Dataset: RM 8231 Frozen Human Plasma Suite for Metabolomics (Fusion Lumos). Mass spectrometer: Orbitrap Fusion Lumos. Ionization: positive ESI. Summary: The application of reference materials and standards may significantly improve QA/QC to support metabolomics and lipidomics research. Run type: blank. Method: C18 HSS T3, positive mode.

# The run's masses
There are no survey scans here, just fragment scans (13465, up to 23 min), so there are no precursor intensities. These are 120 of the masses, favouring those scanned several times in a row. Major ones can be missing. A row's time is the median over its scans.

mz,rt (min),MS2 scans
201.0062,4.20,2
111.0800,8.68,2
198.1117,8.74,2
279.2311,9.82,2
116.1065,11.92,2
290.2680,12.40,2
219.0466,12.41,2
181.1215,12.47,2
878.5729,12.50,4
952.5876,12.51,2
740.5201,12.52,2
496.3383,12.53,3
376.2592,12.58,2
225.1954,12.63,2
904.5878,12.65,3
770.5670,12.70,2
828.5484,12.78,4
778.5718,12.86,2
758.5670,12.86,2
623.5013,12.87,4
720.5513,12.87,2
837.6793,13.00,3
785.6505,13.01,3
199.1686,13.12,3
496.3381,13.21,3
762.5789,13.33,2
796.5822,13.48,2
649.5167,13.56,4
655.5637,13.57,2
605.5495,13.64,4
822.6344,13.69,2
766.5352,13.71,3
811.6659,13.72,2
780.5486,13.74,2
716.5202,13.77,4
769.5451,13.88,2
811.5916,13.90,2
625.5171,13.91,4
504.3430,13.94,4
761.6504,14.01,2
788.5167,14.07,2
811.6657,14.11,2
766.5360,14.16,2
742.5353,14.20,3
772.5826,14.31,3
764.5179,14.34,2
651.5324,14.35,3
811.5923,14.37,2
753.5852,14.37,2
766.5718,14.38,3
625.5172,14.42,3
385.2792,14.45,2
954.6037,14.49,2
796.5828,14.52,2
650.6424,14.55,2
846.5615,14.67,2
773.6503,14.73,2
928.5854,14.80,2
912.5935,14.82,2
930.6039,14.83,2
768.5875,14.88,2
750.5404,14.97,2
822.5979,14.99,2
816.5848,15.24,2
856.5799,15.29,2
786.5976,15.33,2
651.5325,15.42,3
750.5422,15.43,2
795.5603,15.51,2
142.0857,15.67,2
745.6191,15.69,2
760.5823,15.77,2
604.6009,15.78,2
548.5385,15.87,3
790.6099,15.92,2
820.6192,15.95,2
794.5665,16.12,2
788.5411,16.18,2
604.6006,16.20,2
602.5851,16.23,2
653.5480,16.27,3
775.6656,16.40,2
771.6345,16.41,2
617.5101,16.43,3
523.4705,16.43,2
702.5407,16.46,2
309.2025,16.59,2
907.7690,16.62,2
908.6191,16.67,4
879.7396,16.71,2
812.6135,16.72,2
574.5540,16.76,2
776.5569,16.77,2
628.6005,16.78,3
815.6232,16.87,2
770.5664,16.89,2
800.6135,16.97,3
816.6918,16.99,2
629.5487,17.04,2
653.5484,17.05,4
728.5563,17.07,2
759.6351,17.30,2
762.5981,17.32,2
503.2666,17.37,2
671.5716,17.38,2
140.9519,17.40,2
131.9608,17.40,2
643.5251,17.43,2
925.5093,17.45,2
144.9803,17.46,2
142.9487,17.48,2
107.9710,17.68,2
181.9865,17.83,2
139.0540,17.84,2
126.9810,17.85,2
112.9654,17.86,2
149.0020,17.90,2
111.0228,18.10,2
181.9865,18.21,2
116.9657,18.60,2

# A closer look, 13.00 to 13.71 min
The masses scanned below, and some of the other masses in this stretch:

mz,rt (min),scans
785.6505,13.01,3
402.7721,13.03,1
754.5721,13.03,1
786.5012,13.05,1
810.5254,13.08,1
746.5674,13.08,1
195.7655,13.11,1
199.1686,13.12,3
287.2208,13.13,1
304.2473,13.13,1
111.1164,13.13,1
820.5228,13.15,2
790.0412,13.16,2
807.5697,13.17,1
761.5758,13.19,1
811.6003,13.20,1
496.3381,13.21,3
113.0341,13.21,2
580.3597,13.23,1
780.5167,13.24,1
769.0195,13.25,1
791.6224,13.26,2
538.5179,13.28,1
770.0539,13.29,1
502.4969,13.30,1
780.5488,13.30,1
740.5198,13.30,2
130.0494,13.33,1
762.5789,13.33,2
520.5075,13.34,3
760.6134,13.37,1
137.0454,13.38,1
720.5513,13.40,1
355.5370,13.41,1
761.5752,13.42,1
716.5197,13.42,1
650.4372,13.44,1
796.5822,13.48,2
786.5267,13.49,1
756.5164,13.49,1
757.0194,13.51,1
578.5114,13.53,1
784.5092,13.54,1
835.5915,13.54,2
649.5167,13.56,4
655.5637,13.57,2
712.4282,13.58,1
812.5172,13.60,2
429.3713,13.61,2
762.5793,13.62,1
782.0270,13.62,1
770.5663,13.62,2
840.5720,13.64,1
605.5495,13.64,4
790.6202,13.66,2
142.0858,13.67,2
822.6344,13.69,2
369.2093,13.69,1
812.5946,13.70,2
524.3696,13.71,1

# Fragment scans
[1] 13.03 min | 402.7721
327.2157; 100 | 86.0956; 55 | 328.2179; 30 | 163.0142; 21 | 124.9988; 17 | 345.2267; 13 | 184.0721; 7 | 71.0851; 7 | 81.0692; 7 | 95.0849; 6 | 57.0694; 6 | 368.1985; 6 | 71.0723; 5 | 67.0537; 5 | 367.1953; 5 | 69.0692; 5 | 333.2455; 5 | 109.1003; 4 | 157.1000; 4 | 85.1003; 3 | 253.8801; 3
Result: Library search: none. No formula scored well. Fragments with one fitting formula: 95.0849 C7H11+, 86.0956 C5H12N+, 81.0692 C6H9+, 71.0851 C5H11+, 67.0537 C5H7+, 57.0694 C4H9+.

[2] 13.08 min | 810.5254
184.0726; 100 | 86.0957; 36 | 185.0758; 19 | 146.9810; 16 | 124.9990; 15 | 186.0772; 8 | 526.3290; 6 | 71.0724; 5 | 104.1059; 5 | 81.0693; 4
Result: Composition C44H77NO10P+; not identified further.
Possible structures (probability): CCCCCCCCCCCCCCCC(=O)OCC(COP(=O)([O-])OCC[N+](C)(C)C)OC(=O)CCCC=CCC1C=CC(=O)C1=CC1OC1CCCCC as [M+H]+, p=10%; CCCCCC(=O)C=CC=CCCCCCCCC(=O)OCC(COP(=O)(O)OCC[N+](C)(C)C)OC(=O)CCCCCCCCc1oc(CCC)c(C)c1C as [M+H]+, p=9%; CCC=CCC(O)C=CC=CCCCCCCCC(=O)OC(COC(=O)CCCCCCCCc1oc(CCC)c(C)c1C)COP(=O)(O)OCC[N+](C)(C)C as [M+H]+, p=7%; CCC=CCC=CC=CC(O)CCCCCCCC(=O)OC(COC(=O)CCCCCCCCc1oc(CCC)c(C)c1C)COP(=O)(O)OCC[N+](C)(C)C as [M+H]+, p=7%; CCCCCC=CC=CC(=O)CCCCCCCC(=O)OCC(COP(=O)(O)OCC[N+](C)(C)C)OC(=O)CCCCCCCCc1oc(CCC)c(C)c1C as [M+H]+, p=7%; something else, p=60%
Fragment ions: 86.0957 C5H12N+; 104.1059 C5H14NO+; 124.9990 C2H6O4P+; 184.0726 C5H15NO4P+

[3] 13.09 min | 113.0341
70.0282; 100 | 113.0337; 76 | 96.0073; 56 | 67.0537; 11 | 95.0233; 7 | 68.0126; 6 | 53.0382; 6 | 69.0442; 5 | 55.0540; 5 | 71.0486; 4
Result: Likely Uracil, O=c1cc[nH]c(=O)[nH]1 or a close isomer (C4H4N2O2, [M+H]+). Class: Diazines.
Possible structures for C4H4N2O2 [M+H]+ (probability): Uracil, O=c1cc[nH]c(=O)[nH]1, p=40%; something else, p=60%
Fragment ions: 68.0126 C3H2NO+ loss of CH3NO; 69.0442 C3H5N2+ loss of CO2; 70.0282 C3H4NO+ loss of HNCO; 95.0233 C4H3N2O+ loss of H2O; 96.0073 C4H2NO2+ loss of NH3; 113.0337 C4H5N2O2+ precursor

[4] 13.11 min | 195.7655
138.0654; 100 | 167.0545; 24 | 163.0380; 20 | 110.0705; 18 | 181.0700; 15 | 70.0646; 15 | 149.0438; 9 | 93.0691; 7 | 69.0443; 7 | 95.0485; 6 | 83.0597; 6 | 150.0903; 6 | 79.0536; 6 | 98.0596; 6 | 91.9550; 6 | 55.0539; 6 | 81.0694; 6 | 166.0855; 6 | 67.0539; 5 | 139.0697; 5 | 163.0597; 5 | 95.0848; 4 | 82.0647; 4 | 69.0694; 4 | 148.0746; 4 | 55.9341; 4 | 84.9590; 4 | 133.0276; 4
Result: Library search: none. No formula scored well.

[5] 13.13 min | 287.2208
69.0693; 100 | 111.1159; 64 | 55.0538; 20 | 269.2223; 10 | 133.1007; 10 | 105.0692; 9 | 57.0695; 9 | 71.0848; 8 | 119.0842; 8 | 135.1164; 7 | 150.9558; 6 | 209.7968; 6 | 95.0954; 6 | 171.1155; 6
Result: Likely 2,2,4-Trimethyl-1,3-pentadienol diisobutyrate, CC(C)C(=O)OCC(C)(C)C(OC(=O)C(C)C)C(C)C (C16H30O4, [M+H]+).
Possible structures for C16H30O4 [M+H]+ (probability): 2,2,4-Trimethyl-1,3-pentadienol diisobutyrate, CC(C)C(=O)OCC(C)(C)C(OC(=O)C(C)C)C(C)C, p=82%; something else, p=18%
Fragment ions: 55.0538 C4H7+; 57.0695 C4H9+; 69.0693 C5H9+; 71.0848 C5H11+; 105.0692 C8H9+; 111.1159 C8H15+; 119.0842 C9H11+; 133.1007 C10H13+; 135.1164 C10H15+; 171.1155 C13H15+

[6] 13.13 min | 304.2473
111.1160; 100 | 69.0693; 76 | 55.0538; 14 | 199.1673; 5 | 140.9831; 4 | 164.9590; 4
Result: Elutes with scan 5, and together they fit one molecule, C16H30O4, as [M+H]+ there and [M+NH4]+ here. That would make the ion C16H34NO4+.
Fragment ions: 55.0538 C4H7+; 69.0693 C5H9+; 111.1160 C8H15+; 199.1673 C12H23O2+

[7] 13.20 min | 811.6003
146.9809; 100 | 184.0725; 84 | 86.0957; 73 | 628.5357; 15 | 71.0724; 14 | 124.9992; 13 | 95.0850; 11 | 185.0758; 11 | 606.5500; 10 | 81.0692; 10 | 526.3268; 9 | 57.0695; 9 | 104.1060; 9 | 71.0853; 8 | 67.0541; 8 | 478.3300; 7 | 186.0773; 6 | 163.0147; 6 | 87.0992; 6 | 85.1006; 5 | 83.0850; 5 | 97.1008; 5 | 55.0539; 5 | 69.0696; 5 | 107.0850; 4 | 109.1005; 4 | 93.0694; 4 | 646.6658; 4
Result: Tentative composition C46H85NO8P+. What was isolated is the M+1 isotope of that ion.

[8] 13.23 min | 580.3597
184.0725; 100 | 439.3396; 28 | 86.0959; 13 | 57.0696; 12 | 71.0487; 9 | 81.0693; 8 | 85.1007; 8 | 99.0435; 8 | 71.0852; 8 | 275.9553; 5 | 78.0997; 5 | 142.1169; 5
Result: Composition C28H55NO9P+; not identified further. Class: Glycerophospholipids.
Fragment ions: 57.0696 C4H9+; 71.0487 C4H7O+; 71.0852 C5H11+; 81.0693 C6H9+; 85.1007 C6H13+; 86.0959 C5H12N+; 99.0435 C5H7O2+; 184.0725 C5H15NO4P+; 439.3396 C26H47O5+

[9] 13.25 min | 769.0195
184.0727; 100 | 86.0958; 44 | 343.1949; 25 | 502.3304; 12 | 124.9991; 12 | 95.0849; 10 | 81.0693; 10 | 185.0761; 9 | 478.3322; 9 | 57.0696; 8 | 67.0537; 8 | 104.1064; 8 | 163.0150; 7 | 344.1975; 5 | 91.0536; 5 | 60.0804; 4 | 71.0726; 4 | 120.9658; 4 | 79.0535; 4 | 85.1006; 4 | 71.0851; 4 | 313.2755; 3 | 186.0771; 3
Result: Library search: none. No formula scored well. Fragments with one fitting formula: 104.1064 C5H14NO+, 95.0849 C7H11+, 86.0958 C5H12N+, 81.0693 C6H9+, 67.0537 C5H7+, 57.0696 C4H9+.

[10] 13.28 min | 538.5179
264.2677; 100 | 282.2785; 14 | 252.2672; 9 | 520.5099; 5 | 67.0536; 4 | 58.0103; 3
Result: Fragments are those of a ceramide. Mass fits Cer 18:1;O2/16:0, C34H67NO3, as [M+H]+. Double-bond positions are not determined.
Fragment ions: 252.2672 C17H34N+; 264.2677 C18H34N+

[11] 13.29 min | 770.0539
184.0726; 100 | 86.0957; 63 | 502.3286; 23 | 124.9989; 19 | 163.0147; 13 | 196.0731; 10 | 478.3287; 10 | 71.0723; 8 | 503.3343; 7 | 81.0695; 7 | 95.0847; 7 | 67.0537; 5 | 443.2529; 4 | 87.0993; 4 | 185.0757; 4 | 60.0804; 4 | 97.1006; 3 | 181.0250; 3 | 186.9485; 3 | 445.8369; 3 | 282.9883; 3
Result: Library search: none. No formula scored well. Fragments with one fitting formula: 95.0847 C7H11+, 86.0957 C5H12N+, 81.0695 C6H9+, 67.0537 C5H7+.

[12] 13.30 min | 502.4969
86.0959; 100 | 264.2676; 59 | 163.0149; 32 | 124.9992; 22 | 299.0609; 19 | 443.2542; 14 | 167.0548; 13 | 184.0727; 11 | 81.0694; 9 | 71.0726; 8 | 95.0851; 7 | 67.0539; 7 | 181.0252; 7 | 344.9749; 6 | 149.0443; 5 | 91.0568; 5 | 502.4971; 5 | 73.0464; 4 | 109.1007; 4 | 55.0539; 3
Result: Ion C34H64NO+, likely [M+H-2H2O]+ of C34H67NO3; structure open.
Fragment ions: 67.0539 C5H7+; 81.0694 C6H9+; 86.0959 C5H12N+; 95.0851 C7H11+; 264.2676 C18H34N+; 502.4971 C34H64NO+ precursor

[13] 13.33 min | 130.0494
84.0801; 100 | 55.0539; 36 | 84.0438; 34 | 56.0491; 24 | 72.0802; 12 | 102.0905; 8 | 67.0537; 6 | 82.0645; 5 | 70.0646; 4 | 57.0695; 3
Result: Ion C5H8NO3+, likely [M+H]+ of C5H7NO3; structure open. Much of the strong signal is not assigned to this ion.

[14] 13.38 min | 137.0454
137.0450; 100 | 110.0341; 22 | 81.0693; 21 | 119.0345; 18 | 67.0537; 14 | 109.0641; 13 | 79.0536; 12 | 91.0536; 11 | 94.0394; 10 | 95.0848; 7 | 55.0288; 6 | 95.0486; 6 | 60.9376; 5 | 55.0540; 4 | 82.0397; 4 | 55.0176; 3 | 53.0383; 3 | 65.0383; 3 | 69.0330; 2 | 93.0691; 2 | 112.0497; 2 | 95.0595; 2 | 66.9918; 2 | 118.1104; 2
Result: Likely Hypoxanthine, Oc1ncnc2nc[nH]c12 or a close isomer (C5H4N4O, [M+H]+).

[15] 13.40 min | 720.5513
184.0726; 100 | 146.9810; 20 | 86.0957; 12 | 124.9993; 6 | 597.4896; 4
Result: Composition C39H79NO8P+; not identified further. Class: Glycerophospholipids.
Fragment ions: 86.0957 C5H12N+; 124.9993 C2H6O4P+; 184.0726 C5H15NO4P+

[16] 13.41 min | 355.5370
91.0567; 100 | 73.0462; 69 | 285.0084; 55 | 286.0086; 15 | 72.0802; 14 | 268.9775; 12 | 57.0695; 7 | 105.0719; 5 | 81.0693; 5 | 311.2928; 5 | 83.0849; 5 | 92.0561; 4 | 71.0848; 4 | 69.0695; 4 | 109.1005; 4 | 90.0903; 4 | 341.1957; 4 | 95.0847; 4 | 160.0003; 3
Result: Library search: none. No formula scored well. Fragments with one fitting formula: 81.0693 C6H9+, 72.0802 C4H10N+, 57.0695 C4H9+.

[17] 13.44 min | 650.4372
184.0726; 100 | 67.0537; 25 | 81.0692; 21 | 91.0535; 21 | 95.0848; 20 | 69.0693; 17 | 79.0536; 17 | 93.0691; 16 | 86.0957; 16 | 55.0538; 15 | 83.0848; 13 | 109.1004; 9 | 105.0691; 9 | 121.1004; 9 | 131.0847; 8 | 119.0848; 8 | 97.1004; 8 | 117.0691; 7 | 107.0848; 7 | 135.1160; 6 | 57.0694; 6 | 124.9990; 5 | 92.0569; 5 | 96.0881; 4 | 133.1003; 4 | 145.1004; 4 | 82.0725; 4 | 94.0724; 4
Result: Composition C33H65NO9P+; not identified further. Class: Glycerophospholipids.
Fragment ions: 55.0538 C4H7+; 57.0694 C4H9+; 67.0537 C5H7+; 69.0693 C5H9+; 79.0536 C6H7+; 81.0692 C6H9+; 83.0848 C6H11+; 86.0957 C5H12N+; 91.0535 C7H7+; 93.0691 C7H9+; 95.0848 C7H11+; 97.1004 C7H13+; 105.0691 C8H9+; 107.0848 C8H11+; 109.1004 C8H13+; 117.0691 C9H9+; 119.0848 C9H11+; 121.1004 C9H13+; 124.9990 C2H6O4P+; 131.0847 C10H11+; 135.1160 C10H15+; 184.0726 C5H15NO4P+

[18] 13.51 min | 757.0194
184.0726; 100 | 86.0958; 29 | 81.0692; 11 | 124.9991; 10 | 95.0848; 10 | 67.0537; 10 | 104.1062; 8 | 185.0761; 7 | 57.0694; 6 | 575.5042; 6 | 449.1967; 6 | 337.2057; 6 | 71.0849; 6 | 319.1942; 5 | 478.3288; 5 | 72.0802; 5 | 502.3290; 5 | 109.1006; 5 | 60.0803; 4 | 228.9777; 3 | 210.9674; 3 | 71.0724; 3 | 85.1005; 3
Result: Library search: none. No formula scored well. Fragments with one fitting formula: 104.1062 C5H14NO+, 95.0848 C7H11+, 86.0958 C5H12N+, 81.0692 C6H9+, 71.0849 C5H11+, 67.0537 C5H7+, 57.0694 C4H9+.

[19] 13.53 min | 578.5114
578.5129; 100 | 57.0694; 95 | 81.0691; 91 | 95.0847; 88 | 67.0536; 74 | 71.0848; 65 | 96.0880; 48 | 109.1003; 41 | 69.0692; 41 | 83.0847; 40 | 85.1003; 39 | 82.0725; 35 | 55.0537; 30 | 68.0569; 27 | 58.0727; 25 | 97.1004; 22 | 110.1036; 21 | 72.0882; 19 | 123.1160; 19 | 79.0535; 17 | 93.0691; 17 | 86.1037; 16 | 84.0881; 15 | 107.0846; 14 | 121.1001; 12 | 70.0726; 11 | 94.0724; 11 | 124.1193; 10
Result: Formula only (level 4): ion C36H68NO4+; adduct uncertain.
Fragment ions: 55.0537 C4H7+; 57.0694 C4H9+; 67.0536 C5H7+; 69.0692 C5H9+; 71.0848 C5H11+; 79.0535 C6H7+; 81.0691 C6H9+; 83.0847 C6H11+; 85.1003 C6H13+; 93.0691 C7H9+; 95.0847 C7H11+; 97.1004 C7H13+; 107.0846 C8H11+; 109.1003 C8H13+; 121.1001 C9H13+; 123.1160 C9H15+; 578.5129 C36H68NO4+ precursor

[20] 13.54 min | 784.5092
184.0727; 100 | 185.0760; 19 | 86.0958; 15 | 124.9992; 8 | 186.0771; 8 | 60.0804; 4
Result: A weak lead: PC 34:5;O2, C42H74NO10P, [M+H]+.
Fragment ions: 86.0958 C5H12N+; 124.9992 C2H6O4P+; 184.0727 C5H15NO4P+

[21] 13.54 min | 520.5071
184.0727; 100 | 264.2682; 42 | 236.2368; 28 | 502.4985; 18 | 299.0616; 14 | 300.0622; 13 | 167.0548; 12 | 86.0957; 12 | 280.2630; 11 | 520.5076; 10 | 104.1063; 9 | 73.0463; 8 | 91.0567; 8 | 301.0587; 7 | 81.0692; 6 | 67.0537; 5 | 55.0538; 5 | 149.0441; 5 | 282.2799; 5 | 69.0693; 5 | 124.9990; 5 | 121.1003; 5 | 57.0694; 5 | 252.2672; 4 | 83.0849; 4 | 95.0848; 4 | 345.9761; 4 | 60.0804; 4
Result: Level 3: Cer 34:1;O2 | C34H67NO3 | [M+H-H2O]+.
Fragment ions: 55.0538 C4H7+; 57.0694 C4H9+; 67.0537 C5H7+; 69.0693 C5H9+; 81.0692 C6H9+; 83.0849 C6H11+; 95.0848 C7H11+; 121.1003 C9H13+; 252.2672 C17H34N+; 520.5076 C34H66NO2+ precursor

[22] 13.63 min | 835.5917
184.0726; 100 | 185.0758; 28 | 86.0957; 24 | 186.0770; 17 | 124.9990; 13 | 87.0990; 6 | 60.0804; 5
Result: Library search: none. No formula scored well. Fragments with one fitting formula: 86.0957 C5H12N+, 60.0804 C3H10N+.

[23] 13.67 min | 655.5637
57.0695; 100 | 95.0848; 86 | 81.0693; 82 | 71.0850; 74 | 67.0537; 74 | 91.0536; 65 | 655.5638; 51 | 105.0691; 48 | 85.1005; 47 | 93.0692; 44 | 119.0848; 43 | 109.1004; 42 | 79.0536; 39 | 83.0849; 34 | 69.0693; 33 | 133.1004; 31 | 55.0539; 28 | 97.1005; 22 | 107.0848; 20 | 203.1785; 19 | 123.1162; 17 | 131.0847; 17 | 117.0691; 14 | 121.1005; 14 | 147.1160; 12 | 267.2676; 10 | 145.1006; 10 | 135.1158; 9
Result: Tentative composition C43H75O4+.
Fragment ions: 55.0539 C4H7+; 57.0695 C4H9+; 67.0537 C5H7+; 69.0693 C5H9+; 71.0850 C5H11+; 79.0536 C6H7+; 81.0693 C6H9+; 83.0849 C6H11+; 85.1005 C6H13+; 91.0536 C7H7+; 93.0692 C7H9+; 95.0848 C7H11+; 97.1005 C7H13+; 105.0691 C8H9+; 107.0848 C8H11+; 109.1004 C8H13+; 117.0691 C9H9+; 119.0848 C9H11+; 121.1005 C9H13+; 123.1162 C9H15+; 131.0847 C10H11+; 133.1004 C10H13+; 135.1158 C10H15+; 145.1006 C11H13+; 147.1160 C11H15+; 203.1785 C15H23+; 655.5638 C43H75O4+ precursor

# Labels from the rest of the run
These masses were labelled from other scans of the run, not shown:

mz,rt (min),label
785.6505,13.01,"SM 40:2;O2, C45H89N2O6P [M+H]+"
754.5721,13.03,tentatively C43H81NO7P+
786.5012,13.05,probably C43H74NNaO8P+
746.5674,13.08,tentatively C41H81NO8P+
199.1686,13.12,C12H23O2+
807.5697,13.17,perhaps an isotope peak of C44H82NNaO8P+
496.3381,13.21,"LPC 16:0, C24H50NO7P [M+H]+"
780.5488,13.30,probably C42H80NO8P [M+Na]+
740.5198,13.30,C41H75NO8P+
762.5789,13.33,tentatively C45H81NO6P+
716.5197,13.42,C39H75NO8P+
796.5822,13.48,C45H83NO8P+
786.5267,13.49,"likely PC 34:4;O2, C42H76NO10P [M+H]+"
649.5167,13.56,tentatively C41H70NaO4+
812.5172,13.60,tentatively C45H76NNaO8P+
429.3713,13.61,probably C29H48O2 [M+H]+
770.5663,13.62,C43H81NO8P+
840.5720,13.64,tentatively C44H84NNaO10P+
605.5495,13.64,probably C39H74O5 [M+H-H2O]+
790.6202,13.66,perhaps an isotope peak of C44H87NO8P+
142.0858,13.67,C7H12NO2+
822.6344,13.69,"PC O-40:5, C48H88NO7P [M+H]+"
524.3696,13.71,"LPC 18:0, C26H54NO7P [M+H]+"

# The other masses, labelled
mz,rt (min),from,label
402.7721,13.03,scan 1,unlabelled
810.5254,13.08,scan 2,C44H77NO10P+
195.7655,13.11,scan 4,unlabelled
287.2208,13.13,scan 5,"likely 2,2,4-Trimethyl-1,3-pentadienol diisobutyrate, C16H30O4 [M+H]+, usually a lab contaminant"
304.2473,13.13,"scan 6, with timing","probably [M+NH4]+ of the molecule that gives 287.2208 (C16H30O4), usually a lab contaminant"
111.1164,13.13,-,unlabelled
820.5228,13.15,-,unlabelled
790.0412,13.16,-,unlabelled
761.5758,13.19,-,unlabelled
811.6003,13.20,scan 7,perhaps an isotope peak of C46H85NO8P+
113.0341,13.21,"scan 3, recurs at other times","likely Uracil or an isomer, C4H4N2O2 [M+H]+ (perhaps background, or a peak's tail)"
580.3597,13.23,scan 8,C28H55NO9P+
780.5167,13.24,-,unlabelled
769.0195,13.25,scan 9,unlabelled
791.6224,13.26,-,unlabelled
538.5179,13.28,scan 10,"Cer 18:1;O2/16:0, C34H67NO3 [M+H]+"
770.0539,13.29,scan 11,unlabelled
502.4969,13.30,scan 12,probably C34H67NO3 [M+H-2H2O]+
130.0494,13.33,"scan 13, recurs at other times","probably C5H7NO3 [M+H]+ (the spectrum may be mixed) (perhaps background, or a peak's tail)"
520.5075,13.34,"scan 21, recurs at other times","Cer 34:1;O2, C34H67NO3 [M+H-H2O]+ (perhaps background, or a peak's tail)"
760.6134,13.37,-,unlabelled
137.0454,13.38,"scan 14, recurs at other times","likely Hypoxanthine or an isomer, C5H4N4O [M+H]+ (perhaps background, or a peak's tail)"
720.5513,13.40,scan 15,C39H79NO8P+
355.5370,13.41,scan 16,unlabelled
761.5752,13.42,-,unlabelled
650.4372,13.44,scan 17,C33H65NO9P+
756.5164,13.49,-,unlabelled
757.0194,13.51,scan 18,unlabelled
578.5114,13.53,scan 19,C36H68NO4+
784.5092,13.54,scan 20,"tentatively PC 34:5;O2, C42H74NO10P [M+H]+"
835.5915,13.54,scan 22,unlabelled
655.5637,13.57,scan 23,tentatively C43H75O4+
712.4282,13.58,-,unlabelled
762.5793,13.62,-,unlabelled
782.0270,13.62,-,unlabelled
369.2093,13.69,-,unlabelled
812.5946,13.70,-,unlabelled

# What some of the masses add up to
- At 13.13 min, 2 masses probably come from one molecule, likely 2,2,4-Trimethyl-1,3-pentadienol diisobutyrate (C16H30O4), usually a lab contaminant: 287.2208 [M+H]+ and 304.2473 [M+NH4]+.